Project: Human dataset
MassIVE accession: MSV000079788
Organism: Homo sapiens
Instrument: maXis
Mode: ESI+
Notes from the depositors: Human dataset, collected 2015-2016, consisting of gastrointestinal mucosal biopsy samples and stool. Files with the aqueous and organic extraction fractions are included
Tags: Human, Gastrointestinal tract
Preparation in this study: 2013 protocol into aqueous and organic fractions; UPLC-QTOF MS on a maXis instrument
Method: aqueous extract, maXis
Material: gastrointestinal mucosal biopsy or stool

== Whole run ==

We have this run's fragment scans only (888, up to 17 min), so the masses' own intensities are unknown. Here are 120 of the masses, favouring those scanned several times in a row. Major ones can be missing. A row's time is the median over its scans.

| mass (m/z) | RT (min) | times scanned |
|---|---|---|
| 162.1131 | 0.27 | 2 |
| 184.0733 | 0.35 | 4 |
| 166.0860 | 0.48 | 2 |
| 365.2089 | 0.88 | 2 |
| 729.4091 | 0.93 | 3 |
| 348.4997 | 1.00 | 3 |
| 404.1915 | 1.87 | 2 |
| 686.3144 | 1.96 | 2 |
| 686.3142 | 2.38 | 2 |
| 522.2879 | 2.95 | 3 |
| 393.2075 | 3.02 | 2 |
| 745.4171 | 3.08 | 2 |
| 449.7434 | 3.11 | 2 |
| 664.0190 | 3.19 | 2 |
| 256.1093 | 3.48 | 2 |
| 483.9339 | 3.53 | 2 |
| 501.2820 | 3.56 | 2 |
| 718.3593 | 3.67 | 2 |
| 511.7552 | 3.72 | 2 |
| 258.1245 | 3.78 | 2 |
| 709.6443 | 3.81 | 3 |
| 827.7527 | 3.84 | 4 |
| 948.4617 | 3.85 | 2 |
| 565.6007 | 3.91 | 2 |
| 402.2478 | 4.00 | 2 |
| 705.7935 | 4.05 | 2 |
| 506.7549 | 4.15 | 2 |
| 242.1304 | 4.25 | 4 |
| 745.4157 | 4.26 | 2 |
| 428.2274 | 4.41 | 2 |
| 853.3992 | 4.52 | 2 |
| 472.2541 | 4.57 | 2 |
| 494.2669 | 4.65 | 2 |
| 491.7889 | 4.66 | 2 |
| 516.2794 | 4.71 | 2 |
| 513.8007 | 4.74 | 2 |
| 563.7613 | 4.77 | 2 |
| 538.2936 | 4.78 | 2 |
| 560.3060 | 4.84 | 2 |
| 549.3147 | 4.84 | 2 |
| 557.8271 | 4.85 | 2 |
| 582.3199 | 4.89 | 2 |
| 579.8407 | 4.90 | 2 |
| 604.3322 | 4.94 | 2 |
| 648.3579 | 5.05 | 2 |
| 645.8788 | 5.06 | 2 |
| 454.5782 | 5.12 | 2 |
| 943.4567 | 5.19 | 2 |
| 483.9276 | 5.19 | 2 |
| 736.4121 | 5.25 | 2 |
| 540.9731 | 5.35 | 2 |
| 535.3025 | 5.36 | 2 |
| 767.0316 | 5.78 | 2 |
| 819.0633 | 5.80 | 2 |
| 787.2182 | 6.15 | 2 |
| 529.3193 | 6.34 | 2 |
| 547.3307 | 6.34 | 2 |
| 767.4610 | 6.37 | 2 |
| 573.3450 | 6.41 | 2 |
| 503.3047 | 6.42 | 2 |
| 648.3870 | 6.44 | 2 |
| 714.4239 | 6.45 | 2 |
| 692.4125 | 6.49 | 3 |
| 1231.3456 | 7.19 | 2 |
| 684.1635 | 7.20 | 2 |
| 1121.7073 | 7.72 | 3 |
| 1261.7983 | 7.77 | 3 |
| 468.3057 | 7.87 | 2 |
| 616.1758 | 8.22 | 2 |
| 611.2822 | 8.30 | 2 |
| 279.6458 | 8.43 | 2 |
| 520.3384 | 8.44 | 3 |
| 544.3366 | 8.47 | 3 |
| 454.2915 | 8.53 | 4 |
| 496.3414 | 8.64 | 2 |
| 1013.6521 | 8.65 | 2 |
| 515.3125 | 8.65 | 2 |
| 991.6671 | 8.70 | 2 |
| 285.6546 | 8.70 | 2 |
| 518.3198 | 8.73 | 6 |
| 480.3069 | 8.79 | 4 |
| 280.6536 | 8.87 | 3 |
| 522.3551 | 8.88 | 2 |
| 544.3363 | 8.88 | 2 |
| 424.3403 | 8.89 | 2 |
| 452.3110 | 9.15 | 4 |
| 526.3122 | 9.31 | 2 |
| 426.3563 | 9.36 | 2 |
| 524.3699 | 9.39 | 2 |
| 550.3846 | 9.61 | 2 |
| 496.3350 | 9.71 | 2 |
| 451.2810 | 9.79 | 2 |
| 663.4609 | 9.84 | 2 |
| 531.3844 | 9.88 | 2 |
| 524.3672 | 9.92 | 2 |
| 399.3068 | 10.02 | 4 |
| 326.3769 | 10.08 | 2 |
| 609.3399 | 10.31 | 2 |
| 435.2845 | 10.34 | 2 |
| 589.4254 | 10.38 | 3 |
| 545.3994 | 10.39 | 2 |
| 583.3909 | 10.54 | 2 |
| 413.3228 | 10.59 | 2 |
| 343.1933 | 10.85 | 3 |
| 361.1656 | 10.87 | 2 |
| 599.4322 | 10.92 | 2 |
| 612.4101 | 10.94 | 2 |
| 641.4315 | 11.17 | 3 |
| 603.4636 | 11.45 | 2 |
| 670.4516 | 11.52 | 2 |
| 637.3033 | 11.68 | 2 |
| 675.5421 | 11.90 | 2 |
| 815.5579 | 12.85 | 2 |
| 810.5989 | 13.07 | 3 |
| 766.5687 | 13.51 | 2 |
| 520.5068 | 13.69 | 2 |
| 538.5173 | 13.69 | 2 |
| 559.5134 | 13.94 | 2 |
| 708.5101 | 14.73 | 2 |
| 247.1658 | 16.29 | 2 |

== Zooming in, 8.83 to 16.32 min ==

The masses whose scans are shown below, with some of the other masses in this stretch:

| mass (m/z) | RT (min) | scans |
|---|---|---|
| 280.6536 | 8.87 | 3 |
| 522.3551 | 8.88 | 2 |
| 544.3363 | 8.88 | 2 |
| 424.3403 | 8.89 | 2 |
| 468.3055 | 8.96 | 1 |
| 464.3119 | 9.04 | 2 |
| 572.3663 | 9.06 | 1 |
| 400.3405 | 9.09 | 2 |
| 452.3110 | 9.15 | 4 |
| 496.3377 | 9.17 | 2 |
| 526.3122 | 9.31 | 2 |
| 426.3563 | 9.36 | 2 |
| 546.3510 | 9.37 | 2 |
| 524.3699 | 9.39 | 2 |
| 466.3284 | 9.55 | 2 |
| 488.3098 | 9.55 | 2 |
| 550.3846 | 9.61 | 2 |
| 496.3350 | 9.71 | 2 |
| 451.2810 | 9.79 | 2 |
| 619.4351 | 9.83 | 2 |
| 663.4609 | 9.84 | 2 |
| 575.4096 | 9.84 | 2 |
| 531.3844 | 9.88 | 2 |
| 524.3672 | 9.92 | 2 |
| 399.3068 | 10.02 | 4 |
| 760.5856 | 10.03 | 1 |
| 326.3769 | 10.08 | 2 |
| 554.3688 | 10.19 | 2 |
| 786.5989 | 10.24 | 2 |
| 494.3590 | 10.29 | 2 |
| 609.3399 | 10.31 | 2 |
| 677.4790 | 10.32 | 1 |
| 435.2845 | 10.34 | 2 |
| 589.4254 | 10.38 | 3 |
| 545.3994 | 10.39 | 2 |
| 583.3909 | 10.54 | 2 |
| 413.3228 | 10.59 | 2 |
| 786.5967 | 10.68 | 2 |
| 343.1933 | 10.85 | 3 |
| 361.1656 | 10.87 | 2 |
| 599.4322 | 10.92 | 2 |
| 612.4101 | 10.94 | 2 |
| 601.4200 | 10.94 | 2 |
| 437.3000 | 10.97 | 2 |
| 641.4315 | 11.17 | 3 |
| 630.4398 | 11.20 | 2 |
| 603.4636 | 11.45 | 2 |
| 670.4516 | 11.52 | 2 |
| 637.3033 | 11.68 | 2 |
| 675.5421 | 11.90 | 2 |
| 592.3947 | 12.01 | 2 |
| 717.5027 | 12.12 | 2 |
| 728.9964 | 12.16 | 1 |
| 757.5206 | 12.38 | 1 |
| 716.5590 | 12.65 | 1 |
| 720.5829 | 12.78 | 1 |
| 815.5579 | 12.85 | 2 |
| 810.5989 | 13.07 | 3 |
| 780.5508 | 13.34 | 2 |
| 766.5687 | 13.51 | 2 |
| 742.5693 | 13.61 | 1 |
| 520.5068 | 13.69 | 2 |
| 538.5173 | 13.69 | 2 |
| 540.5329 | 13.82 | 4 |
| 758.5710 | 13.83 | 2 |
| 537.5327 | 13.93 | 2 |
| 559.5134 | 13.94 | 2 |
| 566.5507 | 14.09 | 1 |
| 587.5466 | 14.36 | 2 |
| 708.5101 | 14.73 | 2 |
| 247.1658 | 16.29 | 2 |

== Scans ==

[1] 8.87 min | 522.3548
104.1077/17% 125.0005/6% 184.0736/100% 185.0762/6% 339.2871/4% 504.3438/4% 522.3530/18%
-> Level 3: LPC 18:1 | C26H52NO7P | [M+H]+.
Peak formulas, by exact mass: 104.1077 C5H14NO+; 125.0005 C2H6O4P+; 339.2871 C21H39O3+; 504.3438 C26H51NO6P+ (loss of H2O); 522.3530 C26H53NO7P+ precursor

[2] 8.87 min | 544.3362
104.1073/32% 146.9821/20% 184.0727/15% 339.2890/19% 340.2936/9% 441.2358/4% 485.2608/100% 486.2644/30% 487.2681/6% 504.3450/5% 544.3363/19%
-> Comes out with scan 1, and the two masses fit one molecule, C26H52NO7P, as [M+H]+ there and [M+Na]+ here. That would make the ion C26H52NNaO7P+.
Peak formulas, by exact mass: 104.1073 C5H14NO+; 146.9821 C2H5NaO4P+; 339.2890 C21H39O3+; 441.2358 C21H39NaO6P+; 485.2608 C23H43NaO7P+ (loss of C3H9N); 544.3363 C26H52NNaO7P+ precursor

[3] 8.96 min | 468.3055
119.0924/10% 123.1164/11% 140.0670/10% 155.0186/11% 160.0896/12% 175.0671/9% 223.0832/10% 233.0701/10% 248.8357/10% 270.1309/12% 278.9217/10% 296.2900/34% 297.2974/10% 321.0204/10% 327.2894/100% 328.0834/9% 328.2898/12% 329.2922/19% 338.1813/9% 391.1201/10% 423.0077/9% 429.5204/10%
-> LPE 17:0, C22H46NO7P, [M+H]+; lysophosphatidylethanolamine by its class-specific fragments. The spectrum gives chain length, not branching or attachment site.
Peak formulas, by exact mass: 123.1164 C9H15+; 327.2894 C20H39O3+

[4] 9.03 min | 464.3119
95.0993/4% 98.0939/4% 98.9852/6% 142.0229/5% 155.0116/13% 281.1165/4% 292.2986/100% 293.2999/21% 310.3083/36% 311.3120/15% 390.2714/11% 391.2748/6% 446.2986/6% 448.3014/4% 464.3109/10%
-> Likely formula C23H46NO6P ([M+H]+, ion C23H47NO6P+). (p = 0.94). Likely class: Glycerophospholipids.
Peak formulas, by exact mass: 98.9852 H4O4P+; 281.1165 C11H22O6P+; 292.2986 C20H38N+; 310.3083 C20H40NO+; 446.2986 C23H45NO5P+ (loss of H2O); 464.3109 C23H47NO6P+ precursor
Ranked candidates for C23H46NO6P [M+H]+: 0.14 CCCCCC=CCC=CCCCCCCCCNCCOP(=O)(O)OCC(O)CO (in silico); 0.86 other

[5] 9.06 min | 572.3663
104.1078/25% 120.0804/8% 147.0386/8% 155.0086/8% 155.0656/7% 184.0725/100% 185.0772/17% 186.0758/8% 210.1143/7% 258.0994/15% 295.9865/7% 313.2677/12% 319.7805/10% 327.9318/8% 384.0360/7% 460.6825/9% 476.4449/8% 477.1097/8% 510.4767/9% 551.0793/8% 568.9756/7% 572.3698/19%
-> Lipid: LPC 22:4 (C30H54NO7P, [M+H]+).
Peak formulas, by exact mass: 104.1078 C5H14NO+; 120.0804 C8H10N+; 155.0086 C3H8O5P+; 184.0725 C5H15NO4P+; 572.3698 C30H55NO7P+ precursor

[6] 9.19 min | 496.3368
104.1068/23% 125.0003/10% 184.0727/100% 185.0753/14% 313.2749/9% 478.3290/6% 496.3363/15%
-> LPC 16:0, C24H50NO7P, [M+H]+; lysophosphatidylcholine by its class-specific fragments.
Peak formulas, by exact mass: 104.1068 C5H14NO+; 125.0003 C2H6O4P+; 184.0727 C5H15NO4P+; 478.3290 C24H49NO6P+ (loss of H2O); 496.3363 C24H51NO7P+ precursor

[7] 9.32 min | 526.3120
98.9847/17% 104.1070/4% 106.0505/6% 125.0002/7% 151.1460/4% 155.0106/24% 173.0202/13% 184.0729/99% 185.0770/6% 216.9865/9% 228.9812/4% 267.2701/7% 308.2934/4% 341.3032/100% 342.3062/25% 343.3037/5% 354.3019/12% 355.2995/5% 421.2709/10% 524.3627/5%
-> [M+H]+ of LPS 18:0, C24H48NO9P. (p = 0.92).
Peak formulas, by exact mass: 98.9847 H4O4P+; 104.1070 C5H14NO+; 106.0505 C3H8NO3+; 125.0002 C2H6O4P+; 155.0106 C3H8O5P+; 173.0202 C3H10O6P+; 184.0729 C5H15NO4P+; 308.2934 C20H38NO+; 341.3032 C21H41O3+; 354.3019 C21H40NO3+; 421.2709 C21H42O6P+

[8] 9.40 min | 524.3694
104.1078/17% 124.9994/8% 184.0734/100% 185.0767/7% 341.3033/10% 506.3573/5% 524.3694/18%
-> lysophosphatidylcholine; LPC 18:0; C26H54NO7P; [M+H]+.
Peak formulas, by exact mass: 104.1078 C5H14NO+; 124.9994 C2H6O4P+; 184.0734 C5H15NO4P+; 341.3033 C21H41O3+; 506.3573 C26H53NO6P+ (loss of H2O); 524.3694 C26H55NO7P+ precursor

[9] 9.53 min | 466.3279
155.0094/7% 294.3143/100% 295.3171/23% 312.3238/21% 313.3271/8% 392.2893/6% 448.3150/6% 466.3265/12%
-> Likely formula C23H48NO6P ([M+H]+, ion C23H49NO6P+). (p = 0.98). Likely class: Glycerophospholipids.
Peak formulas, by exact mass: 155.0094 C3H8O5P+; 294.3143 C20H40N+; 312.3238 C20H42NO+; 392.2893 C20H43NO4P+ (loss of C3H6O2); 448.3150 C23H47NO5P+ (loss of H2O); 466.3265 C23H49NO6P+ precursor
Ranked candidates for C23H48NO6P [M+H]+: 0.09 CCCCCCCCC=CCCCCCCCCNCCOP(=O)(O)OCC(O)CO (in silico); 0.91 other

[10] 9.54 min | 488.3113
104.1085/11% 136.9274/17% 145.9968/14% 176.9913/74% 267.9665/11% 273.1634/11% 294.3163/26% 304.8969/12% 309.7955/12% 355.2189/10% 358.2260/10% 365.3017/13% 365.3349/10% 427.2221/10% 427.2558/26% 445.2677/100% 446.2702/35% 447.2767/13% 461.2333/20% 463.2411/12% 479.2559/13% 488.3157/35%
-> Comes out with scan 9, and the two masses fit one molecule, C23H48NO6P, as [M+H]+ there and [M+Na]+ here. A weak lead: LPE O-18:1, C23H48NO6P, [M+Na]+. (p = 0.61).
Peak formulas, by exact mass: 145.9968 C2H6NNaO3P+; 176.9913 C3H7NaO5P+; 294.3163 C20H40N+; 365.3017 C21H42NaO3+; 365.3349 C22H46NaO2+; 427.2558 C21H41NaO5P+ (loss of C2H7NO); 445.2677 C21H43NaO6P+ (loss of C2H5N)

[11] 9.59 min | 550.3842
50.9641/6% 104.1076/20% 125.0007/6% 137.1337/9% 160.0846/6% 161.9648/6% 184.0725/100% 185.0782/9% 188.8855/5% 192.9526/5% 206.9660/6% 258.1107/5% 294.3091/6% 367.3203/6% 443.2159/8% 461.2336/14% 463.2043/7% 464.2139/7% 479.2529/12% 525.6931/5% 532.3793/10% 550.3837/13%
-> Lipid: LPC 20:1 (C28H56NO7P, [M+H]+).
Peak formulas, by exact mass: 104.1076 C5H14NO+; 125.0007 C2H6O4P+; 184.0725 C5H15NO4P+; 367.3203 C23H43O3+; 550.3837 C28H57NO7P+ precursor

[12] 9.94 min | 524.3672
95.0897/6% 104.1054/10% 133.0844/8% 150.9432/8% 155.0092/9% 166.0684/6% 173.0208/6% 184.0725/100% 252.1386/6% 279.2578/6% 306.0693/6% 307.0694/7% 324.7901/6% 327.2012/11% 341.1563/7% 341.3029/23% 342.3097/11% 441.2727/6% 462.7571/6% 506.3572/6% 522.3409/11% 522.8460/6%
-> Lipid: LPC 18:0 (C26H54NO7P, [M+H]+).
Peak formulas, by exact mass: 104.1054 C5H14NO+; 150.9432 C2O6P+; 155.0092 C3H8O5P+; 173.0208 C3H10O6P+; 184.0725 C5H15NO4P+; 341.3029 C21H41O3+; 506.3572 C26H53NO6P+ (loss of H2O)

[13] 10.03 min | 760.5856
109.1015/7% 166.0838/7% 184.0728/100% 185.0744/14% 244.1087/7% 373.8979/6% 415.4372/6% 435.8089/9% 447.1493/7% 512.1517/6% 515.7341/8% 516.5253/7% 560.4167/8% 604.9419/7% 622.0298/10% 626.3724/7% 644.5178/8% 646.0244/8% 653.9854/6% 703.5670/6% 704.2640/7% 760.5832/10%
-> phosphatidylcholine; PC 34:1; C42H82NO8P; [M+H]+.
Peak formulas, by exact mass: 109.1015 C8H13+; 184.0728 C5H15NO4P+; 244.1087 C11H19NO3P+; 703.5670 C40H80O7P+ (loss of C2H3NO); 760.5832 C42H83NO8P+ precursor

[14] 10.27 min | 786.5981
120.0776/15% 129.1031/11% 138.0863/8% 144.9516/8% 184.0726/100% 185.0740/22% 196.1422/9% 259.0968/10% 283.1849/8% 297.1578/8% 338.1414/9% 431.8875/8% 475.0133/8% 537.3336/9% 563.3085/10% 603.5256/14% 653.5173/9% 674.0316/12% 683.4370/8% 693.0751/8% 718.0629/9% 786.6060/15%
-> Level 3: PC 36:2 | C44H84NO8P | [M+H]+.
Peak formulas, by exact mass: 184.0726 C5H15NO4P+; 259.0968 C15H15O4+; 653.5173 C42H69O5+; 786.6060 C44H85NO8P+ precursor

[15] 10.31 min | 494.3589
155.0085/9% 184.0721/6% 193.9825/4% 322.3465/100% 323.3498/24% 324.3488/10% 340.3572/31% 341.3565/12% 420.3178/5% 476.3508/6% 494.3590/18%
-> [M+H]+ of LPE O-20:1, C25H52NO6P. (p = 0.93).
Peak formulas, by exact mass: 184.0721 C5H15NO4P+; 322.3465 C22H44N+; 340.3572 C22H46NO+; 476.3508 C25H51NO5P+ (loss of H2O); 494.3590 C25H53NO6P+ precursor

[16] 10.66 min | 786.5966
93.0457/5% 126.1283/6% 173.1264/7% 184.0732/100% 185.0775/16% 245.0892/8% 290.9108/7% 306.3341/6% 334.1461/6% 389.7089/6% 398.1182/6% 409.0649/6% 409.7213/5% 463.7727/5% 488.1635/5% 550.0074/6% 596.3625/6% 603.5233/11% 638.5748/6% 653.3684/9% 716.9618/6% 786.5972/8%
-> [M+H]+ of PC 36:2, C44H84NO8P (rule-based lipid annotation).
Peak formulas, by exact mass: 126.1283 C8H16N+; 184.0732 C5H15NO4P+; 786.5972 C44H85NO8P+ precursor

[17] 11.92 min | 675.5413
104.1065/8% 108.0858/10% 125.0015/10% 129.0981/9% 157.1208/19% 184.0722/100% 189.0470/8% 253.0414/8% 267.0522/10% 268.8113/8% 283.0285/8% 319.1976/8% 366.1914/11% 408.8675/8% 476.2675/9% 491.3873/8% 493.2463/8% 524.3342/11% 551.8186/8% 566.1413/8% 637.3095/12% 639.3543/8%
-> sphingomyelin; SM 32:1;O2; C37H75N2O6P; [M+H]+.
Peak formulas, by exact mass: 104.1065 C5H14NO+; 157.1208 C9H17O2+; 184.0722 C5H15NO4P+; 491.3873 C27H56O5P+

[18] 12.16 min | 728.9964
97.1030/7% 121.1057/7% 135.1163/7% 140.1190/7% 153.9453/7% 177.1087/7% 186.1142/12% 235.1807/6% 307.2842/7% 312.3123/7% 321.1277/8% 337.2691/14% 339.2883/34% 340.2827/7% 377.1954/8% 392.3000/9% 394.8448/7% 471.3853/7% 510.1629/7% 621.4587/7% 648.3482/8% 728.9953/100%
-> Fragments with one fitting formula: 135.1163 C10H15+. No confident formula. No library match.

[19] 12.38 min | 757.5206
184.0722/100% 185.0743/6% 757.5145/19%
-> A weak lead: SM 39:9;O2, C44H73N2O6P, [M+H]+. (p = 0.57).
Peak formulas, by exact mass: 184.0722 C5H15NO4P+

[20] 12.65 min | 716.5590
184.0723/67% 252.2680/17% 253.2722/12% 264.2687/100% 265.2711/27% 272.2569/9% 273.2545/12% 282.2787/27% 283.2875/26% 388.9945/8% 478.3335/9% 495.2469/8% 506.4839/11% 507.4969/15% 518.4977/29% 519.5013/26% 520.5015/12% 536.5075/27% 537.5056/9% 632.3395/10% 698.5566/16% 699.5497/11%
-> ether phosphatidylcholine; PC O-32:2; C40H78NO7P; [M+H]+.
Peak formulas, by exact mass: 184.0723 C5H15NO4P+; 252.2680 C17H34N+; 264.2687 C18H34N+; 272.2569 C16H34NO2+; 282.2787 C18H36NO+; 537.5056 C38H65O+

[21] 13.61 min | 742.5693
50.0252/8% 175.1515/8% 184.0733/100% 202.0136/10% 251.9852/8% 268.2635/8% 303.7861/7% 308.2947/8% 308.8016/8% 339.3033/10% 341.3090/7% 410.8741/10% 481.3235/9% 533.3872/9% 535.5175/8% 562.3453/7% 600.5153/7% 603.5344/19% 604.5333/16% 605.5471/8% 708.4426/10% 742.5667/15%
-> ether phosphatidylcholine; PC O-34:3; C42H80NO7P; [M+H]+.
Peak formulas, by exact mass: 184.0733 C5H15NO4P+; 268.2635 C17H34NO+; 308.2947 C20H38NO+; 339.3033 C25H39+; 481.3235 C24H50O7P+; 603.5344 C39H71O4+; 605.5471 C39H73O4+; 742.5667 C42H81NO7P+ precursor

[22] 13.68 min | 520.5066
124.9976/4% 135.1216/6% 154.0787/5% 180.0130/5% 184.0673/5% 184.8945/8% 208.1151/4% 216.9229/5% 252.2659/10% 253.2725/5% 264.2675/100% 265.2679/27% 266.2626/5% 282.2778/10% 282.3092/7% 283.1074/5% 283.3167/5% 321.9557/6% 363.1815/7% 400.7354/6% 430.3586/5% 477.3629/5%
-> Fragments are those of a ceramide. Mass fits Cer 18:1;O2/16:0, C34H67NO3, as [M+H-H2O]+.
Peak formulas, by exact mass: 252.2659 C17H34N+; 264.2675 C18H34N+; 282.2778 C18H36NO+

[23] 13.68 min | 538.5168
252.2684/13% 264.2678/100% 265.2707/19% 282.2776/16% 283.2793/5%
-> Appears at about the same time as scan 22, and the two masses fit one molecule, C34H67NO3, as [M+H-H2O]+ there and [M+H]+ here. [M+H]+ of Cer 18:1;O2/16:0, C34H67NO3 (rule-based lipid annotation).
Peak formulas, by exact mass: 252.2684 C17H34N+; 264.2678 C18H34N+; 282.2776 C18H36NO+

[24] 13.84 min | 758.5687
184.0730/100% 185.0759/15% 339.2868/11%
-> phosphatidylcholine; PC 34:2; C42H80NO8P; [M+H]+.
Peak formulas, by exact mass: 184.0730 C5H15NO4P+; 339.2868 C21H39O3+

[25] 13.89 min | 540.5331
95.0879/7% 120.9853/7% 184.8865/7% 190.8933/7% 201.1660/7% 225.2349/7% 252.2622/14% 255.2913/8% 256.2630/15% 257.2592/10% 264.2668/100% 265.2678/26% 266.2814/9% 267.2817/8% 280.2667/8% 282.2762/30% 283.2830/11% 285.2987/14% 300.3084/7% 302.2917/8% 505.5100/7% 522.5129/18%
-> Best ion formula, uncertain: C34H70NO3+. (p = 0.80).
Peak formulas, by exact mass: 256.2630 C16H34NO+; 264.2668 C18H34N+; 266.2814 C18H36N+; 282.2762 C18H36NO+

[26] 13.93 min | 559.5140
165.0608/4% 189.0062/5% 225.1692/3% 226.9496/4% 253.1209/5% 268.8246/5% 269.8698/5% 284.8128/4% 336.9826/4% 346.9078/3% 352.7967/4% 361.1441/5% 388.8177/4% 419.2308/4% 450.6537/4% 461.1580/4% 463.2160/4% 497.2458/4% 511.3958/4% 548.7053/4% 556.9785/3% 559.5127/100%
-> Best ion formula, uncertain: C34H68N2NaO2+. This ion alone may not settle the call.

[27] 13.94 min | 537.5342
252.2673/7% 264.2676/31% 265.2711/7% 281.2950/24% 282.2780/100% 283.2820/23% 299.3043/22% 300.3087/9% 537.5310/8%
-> Best ion formula, uncertain: C34H69N2O2+. (p = 0.63).
Peak formulas, by exact mass: 252.2673 C17H34N+; 264.2676 C18H34N+; 281.2950 C18H37N2+; 282.2780 C18H36NO+; 299.3043 C18H39N2O+; 537.5310 C34H69N2O2+ precursor
Ranked candidates for C34H68N2O2 [M+H]+: 0.33 N-[2-(hexadecanoylamino)ethyl]hexadecanamide, CCCCCCCCCCCCCCCC(=O)NCCNC(=O)CCCCCCCCCCCCCCC; 0.04 N-(2-aminoethyl)-N-hexadecanoylhexadecanamide, CCCCCCCCCCCCCCCC(=O)N(CCN)C(=O)CCCCCCCCCCCCCCC; 0.63 other

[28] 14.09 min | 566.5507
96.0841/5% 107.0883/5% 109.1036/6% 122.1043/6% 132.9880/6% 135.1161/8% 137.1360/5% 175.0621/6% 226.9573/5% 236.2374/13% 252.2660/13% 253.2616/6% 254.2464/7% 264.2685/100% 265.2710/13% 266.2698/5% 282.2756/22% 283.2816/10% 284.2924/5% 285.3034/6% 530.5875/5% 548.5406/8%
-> ceramide; Cer 18:1;O2/18:0; C36H71NO3; [M+H]+.
Peak formulas, by exact mass: 135.1161 C10H15+; 236.2374 C16H30N+; 252.2660 C17H34N+; 254.2464 C16H32NO+; 264.2685 C18H34N+; 284.2924 C18H38NO+; 548.5406 C36H70NO2+ (loss of H2O)

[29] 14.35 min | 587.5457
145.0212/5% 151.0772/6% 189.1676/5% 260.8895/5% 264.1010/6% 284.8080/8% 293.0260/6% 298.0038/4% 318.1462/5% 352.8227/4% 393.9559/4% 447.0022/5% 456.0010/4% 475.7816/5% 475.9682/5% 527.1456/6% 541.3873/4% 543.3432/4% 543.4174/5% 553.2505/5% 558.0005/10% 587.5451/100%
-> Best ion formula, uncertain: C36H72N2NaO2+. This ion alone may not settle the call.

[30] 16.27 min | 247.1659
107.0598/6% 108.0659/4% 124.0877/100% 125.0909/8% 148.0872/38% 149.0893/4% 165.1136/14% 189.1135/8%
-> Best ion formula, uncertain: C12H19N6+. (p = 0.74).
Peak formulas, by exact mass: 107.0598 C6H7N2+; 124.0877 C6H10N3+; 148.0872 C8H10N3+ (loss of C4H9N3); 165.1136 C8H13N4+ (loss of C4H6N2); 189.1135 C10H13N4+ (loss of C2H6N2)

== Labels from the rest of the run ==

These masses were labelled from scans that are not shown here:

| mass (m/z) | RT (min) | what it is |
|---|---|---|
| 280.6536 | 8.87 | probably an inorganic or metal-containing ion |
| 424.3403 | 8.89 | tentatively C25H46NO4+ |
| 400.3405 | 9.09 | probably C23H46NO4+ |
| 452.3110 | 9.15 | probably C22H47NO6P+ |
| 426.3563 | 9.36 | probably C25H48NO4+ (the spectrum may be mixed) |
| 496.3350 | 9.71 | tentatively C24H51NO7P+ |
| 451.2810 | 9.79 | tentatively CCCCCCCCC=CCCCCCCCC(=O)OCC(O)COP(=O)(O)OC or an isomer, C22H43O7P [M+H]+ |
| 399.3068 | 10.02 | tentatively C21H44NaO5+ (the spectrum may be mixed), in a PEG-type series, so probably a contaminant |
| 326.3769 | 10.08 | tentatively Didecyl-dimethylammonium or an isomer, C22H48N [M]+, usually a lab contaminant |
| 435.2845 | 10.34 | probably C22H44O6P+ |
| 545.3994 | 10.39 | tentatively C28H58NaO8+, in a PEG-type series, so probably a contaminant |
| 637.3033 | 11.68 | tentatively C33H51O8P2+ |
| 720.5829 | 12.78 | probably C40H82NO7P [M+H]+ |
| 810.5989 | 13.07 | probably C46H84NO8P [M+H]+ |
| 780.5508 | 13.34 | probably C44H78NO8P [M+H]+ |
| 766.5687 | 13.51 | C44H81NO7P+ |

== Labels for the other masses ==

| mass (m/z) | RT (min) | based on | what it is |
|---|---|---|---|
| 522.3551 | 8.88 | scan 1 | LPC 18:1, C26H52NO7P [M+H]+ |
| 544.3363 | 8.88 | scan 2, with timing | probably [M+Na]+ of the molecule that gives 522.3551 (LPC 18:1) |
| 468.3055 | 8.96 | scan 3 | LPE 17:0, C22H46NO7P [M+H]+ |
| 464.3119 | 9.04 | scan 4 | probably C23H46NO6P [M+H]+ |
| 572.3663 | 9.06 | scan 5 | LPC 22:4, C30H54NO7P [M+H]+ |
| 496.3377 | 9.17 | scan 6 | LPC 16:0, C24H50NO7P [M+H]+ |
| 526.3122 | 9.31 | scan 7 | LPS 18:0, C24H48NO9P [M+H]+ |
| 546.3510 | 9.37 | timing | probably [M+Na]+ of the molecule that gives 524.3699 (LPC 18:0) |
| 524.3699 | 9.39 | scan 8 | LPC 18:0, C26H54NO7P [M+H]+ |
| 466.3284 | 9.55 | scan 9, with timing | probably [M+H]+ of the molecule that gives 488.3098 (tentatively LPE O-18:1) |
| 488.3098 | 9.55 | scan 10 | tentatively LPE O-18:1, C23H48NO6P [M+Na]+ |
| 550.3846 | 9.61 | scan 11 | LPC 20:1, C28H56NO7P [M+H]+ |
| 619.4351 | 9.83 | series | probably a PEG-type polymer or detergent, in a series 44.026 Da apart in neutral mass |
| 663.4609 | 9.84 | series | probably a PEG-type polymer or detergent, in a series 44.026 Da apart in neutral mass |
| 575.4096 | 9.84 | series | probably a PEG-type polymer or detergent, in a series 44.026 Da apart in neutral mass |
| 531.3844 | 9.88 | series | probably a PEG-type polymer or detergent, in a series 44.026 Da apart in neutral mass |
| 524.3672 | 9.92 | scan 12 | LPC 18:0, C26H54NO7P [M+H]+ |
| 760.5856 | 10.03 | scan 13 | PC 34:1, C42H82NO8P [M+H]+ |
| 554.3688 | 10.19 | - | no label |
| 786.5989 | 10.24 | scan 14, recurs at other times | PC 36:2, C44H84NO8P [M+H]+ (perhaps background, or a peak's tail) |
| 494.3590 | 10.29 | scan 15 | LPE O-20:1, C25H52NO6P [M+H]+ |
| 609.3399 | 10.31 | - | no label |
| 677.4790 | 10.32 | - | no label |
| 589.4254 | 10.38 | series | probably a PEG-type polymer or detergent, in a series 44.026 Da apart in neutral mass |
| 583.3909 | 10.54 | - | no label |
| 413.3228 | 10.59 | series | probably a PEG-type polymer or detergent, in a series 44.026 Da apart in neutral mass |
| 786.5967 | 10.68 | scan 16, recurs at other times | PC 36:2, C44H84NO8P [M+H]+ (perhaps background, or a peak's tail) |
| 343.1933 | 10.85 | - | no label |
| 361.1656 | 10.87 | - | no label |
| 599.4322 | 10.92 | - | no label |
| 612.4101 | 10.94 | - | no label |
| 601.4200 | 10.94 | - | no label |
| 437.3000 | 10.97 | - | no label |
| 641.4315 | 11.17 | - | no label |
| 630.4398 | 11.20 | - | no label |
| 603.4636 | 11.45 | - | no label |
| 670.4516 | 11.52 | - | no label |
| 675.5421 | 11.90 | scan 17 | SM 32:1;O2, C37H75N2O6P [M+H]+ |
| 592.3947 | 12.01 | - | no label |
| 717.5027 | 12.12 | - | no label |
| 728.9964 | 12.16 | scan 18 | no label |
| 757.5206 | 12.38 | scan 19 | tentatively SM 39:9;O2, C44H73N2O6P [M+H]+ |
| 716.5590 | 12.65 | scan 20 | PC O-32:2, C40H78NO7P [M+H]+ |
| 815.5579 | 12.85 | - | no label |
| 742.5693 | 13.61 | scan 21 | PC O-34:3, C42H80NO7P [M+H]+ |
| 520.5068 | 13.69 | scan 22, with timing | probably [M+H-H2O]+ of the molecule that gives 538.5173 (Cer 18:1;O2/16:0) |
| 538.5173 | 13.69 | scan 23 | Cer 18:1;O2/16:0, C34H67NO3 [M+H]+ |
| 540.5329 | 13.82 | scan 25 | tentatively C34H70NO3+ |
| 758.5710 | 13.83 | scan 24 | PC 34:2, C42H80NO8P [M+H]+ |
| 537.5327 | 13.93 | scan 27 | tentatively C34H69N2O2+ |
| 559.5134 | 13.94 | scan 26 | tentatively C34H68N2NaO2+ |
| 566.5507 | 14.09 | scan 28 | Cer 18:1;O2/18:0, C36H71NO3 [M+H]+ |
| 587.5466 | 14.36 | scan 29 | tentatively C36H72N2NaO2+ |
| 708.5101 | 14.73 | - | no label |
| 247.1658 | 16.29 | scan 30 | tentatively C12H19N6+ |

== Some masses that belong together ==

- At 8.88 min, 2 masses probably come from one molecule, LPC 18:1 (C26H52NO7P): 522.3551 [M+H]+ and 544.3363 [M+Na]+.
- At 9.39 min, 2 masses probably come from one molecule, LPC 18:0 (C26H54NO7P): 524.3699 [M+H]+ and 546.3510 [M+Na]+.
- At 9.55 min, 2 masses probably come from one molecule, tentatively LPE O-18:1 (C23H48NO6P): 488.3098 [M+Na]+ and 466.3284 [M+H]+.
- At 13.69 min, 2 masses probably come from one molecule, Cer 18:1;O2/16:0 (C34H67NO3): 538.5173 [M+H]+ and 520.5068 [M+H-H2O]+.